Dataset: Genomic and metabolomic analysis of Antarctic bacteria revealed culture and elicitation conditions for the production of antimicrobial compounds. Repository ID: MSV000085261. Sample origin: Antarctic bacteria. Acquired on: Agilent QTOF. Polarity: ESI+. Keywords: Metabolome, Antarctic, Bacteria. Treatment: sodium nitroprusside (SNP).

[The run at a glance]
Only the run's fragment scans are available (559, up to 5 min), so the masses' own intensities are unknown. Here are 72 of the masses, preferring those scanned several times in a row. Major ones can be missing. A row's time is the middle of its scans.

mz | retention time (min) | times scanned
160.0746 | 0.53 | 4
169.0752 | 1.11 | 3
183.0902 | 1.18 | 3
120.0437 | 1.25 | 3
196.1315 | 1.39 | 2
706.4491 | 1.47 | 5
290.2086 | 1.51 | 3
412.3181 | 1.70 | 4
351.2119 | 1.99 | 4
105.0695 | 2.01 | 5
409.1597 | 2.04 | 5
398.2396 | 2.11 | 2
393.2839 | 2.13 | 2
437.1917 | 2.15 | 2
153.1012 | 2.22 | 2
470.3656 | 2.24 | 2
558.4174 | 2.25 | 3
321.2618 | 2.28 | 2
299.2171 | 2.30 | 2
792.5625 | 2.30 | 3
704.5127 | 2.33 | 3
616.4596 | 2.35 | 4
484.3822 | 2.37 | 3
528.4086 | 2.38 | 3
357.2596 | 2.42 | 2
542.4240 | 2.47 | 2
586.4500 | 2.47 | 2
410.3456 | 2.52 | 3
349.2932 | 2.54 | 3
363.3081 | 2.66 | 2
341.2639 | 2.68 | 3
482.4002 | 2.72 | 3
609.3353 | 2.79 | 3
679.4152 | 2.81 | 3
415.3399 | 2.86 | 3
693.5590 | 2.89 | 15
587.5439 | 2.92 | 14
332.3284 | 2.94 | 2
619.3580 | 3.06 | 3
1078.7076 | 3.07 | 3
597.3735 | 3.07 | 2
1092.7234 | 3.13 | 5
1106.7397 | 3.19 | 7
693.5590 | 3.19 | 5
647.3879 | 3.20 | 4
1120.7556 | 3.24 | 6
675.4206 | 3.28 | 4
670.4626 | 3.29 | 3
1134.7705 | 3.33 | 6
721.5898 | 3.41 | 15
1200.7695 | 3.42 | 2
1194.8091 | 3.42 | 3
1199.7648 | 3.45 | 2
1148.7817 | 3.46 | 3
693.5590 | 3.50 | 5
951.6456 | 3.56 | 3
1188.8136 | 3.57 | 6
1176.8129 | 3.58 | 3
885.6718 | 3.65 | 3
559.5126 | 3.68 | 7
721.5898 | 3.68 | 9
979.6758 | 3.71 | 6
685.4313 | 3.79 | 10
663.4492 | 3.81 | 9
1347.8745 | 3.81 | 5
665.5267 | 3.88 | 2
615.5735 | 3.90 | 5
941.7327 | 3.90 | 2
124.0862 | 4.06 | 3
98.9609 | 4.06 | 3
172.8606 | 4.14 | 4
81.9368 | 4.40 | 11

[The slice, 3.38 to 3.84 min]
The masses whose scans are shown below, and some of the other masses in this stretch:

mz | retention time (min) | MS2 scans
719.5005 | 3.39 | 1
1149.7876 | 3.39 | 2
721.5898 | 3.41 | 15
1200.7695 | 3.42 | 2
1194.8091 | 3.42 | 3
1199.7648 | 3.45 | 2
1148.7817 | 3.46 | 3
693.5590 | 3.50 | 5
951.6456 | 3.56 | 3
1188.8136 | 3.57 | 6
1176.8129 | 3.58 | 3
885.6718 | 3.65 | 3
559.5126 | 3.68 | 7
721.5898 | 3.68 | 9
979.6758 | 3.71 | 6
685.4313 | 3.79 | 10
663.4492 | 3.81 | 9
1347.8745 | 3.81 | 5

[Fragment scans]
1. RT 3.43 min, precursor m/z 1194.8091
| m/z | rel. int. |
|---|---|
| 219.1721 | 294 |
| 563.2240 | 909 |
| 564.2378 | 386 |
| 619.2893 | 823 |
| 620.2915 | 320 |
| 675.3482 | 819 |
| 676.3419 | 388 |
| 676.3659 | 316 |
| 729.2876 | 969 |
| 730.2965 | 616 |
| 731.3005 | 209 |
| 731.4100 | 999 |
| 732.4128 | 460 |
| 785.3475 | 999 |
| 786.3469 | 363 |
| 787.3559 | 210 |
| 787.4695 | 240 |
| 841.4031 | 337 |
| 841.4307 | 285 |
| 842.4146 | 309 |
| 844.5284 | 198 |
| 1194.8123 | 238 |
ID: Tentative composition C73H112NO12+. This ion alone may not settle the call. (p = 0.69)

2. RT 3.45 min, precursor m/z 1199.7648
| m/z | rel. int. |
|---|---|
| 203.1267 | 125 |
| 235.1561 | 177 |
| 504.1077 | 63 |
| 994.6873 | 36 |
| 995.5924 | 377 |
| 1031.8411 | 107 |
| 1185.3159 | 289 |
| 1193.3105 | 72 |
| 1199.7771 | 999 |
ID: Tentative composition C73H108NaO12+. A better scan would help confirm this.

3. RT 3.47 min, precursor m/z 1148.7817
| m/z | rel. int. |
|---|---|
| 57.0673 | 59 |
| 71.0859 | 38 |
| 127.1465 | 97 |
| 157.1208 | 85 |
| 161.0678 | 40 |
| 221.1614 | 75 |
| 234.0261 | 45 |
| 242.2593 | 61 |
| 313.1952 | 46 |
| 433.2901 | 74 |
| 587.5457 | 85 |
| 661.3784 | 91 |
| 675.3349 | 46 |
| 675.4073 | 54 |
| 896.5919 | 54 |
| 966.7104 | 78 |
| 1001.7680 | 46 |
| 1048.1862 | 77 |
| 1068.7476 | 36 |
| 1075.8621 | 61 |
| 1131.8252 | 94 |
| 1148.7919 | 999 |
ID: Low-mass fragments fit 127.1465 C9H19+, 71.0859 C5H11+.

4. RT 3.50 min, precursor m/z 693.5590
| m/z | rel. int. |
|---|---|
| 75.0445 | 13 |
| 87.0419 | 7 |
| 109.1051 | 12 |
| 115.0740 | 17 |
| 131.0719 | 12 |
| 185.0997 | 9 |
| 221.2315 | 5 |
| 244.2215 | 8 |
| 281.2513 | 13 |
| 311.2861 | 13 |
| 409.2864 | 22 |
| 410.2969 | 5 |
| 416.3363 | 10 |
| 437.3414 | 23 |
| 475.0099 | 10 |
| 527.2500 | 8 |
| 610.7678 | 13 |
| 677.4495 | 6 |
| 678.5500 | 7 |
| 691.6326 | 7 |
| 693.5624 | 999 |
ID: Tentative composition C40H78NaO7+. A better scan would help confirm this.

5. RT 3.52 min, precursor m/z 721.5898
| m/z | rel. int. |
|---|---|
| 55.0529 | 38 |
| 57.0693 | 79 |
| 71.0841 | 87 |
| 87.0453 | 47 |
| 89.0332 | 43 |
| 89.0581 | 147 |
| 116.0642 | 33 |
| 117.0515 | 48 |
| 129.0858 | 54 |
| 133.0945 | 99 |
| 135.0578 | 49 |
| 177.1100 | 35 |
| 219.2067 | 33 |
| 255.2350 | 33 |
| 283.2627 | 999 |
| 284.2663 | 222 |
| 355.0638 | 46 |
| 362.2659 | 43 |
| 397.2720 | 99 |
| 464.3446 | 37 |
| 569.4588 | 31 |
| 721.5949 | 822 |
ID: Tentatively CC(=CCCC(C)=CCCC(C)CCCC(C)CCCC(C)=CCC1=C(C)C(=O)c2ccccc2C1=O)CCC=C(C)CCC1C(C)=CCCC1(C)C or a related isomer (C51H76O2, [M+H]+). A better scan would help confirm this. (p = 0.60)

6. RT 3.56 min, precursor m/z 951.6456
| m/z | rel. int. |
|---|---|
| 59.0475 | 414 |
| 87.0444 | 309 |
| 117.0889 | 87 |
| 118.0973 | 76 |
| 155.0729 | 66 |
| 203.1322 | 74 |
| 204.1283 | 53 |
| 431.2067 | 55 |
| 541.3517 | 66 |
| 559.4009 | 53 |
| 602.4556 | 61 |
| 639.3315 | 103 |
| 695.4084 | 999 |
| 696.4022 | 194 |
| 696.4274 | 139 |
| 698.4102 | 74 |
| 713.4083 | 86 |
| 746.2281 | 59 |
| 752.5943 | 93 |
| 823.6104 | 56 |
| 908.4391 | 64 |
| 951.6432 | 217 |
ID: Low-mass fragments fit 118.0973 C4H12N3O+, 87.0444 C4H7O2+, 59.0475 C3H7O+.

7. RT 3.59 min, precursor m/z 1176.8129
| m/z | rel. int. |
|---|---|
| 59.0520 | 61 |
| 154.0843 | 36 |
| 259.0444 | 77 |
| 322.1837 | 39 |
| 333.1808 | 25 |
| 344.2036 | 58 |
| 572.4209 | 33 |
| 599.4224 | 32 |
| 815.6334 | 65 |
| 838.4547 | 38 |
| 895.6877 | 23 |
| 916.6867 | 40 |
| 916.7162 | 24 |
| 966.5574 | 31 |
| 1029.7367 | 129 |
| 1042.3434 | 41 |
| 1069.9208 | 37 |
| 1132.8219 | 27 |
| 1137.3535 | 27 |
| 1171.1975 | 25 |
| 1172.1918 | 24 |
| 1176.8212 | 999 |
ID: Precursor loses CO2 to 1132.8219.

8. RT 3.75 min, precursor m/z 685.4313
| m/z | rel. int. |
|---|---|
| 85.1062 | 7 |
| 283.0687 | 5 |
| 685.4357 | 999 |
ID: Ion formula C42H63NaO4P+; adduct and structure open. This ion alone may not settle the call.

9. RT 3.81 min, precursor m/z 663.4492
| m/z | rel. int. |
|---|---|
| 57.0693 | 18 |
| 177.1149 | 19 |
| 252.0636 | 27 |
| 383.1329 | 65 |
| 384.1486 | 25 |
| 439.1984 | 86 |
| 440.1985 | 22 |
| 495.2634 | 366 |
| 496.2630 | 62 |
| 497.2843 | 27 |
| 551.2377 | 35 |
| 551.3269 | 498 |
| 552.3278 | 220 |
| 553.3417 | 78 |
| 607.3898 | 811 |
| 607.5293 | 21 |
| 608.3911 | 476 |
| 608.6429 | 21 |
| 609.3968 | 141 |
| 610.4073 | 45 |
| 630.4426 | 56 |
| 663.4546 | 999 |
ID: C42H63O4P, seen as [M+H]+. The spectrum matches Tris(2,4-di-tert-butylphenyl)phosphate, CC(C)(C)c1ccc(OP(=O)(Oc2ccc(C(C)(C)C)cc2C(C)(C)C)Oc2ccc(C(C)(C)C)cc2C(C)(C)C)c(C(C)(C)C)c1 (MSI level 2).

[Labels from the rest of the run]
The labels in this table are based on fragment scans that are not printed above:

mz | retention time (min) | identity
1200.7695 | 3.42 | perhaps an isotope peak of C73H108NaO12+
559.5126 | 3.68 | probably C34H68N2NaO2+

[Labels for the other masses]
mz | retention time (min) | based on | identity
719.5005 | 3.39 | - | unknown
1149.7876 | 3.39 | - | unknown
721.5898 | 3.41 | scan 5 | tentatively CC(=CCCC(C)=CCCC(C)CCCC(C)CCCC(C)=CCC1=C(C)C(=O)c2ccccc2C1=O)CCC=C(C)CCC1C(C)=CCCC1(C)C or an isomer, C51H76O2 [M+H]+
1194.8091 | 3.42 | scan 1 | tentatively C73H112NO12+
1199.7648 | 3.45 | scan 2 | tentatively C73H108NaO12+
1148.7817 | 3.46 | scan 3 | unknown
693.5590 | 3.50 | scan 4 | tentatively C40H78NaO7+
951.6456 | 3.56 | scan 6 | unknown
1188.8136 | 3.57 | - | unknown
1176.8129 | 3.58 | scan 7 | unknown
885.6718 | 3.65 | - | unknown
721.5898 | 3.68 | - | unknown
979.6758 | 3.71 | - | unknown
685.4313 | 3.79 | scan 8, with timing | probably [M+Na]+ of the molecule that gives 663.4492 (putatively Tris(2,4-di-tert-butylphenyl)phosphate), usually a lab contaminant
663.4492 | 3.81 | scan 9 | putatively Tris(2,4-di-tert-butylphenyl)phosphate, C42H63O4P [M+H]+, usually a lab contaminant
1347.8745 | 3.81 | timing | probably [2M+Na]+ of the molecule that gives 663.4492 (putatively Tris(2,4-di-tert-butylphenyl)phosphate), usually a lab contaminant

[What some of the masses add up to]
- At 3.81 min, 3 masses probably come from one molecule, putatively Tris(2,4-di-tert-butylphenyl)phosphate (C42H63O4P), usually a lab contaminant: 663.4492 [M+H]+, 685.4313 [M+Na]+ and 1347.8745 [2M+Na]+.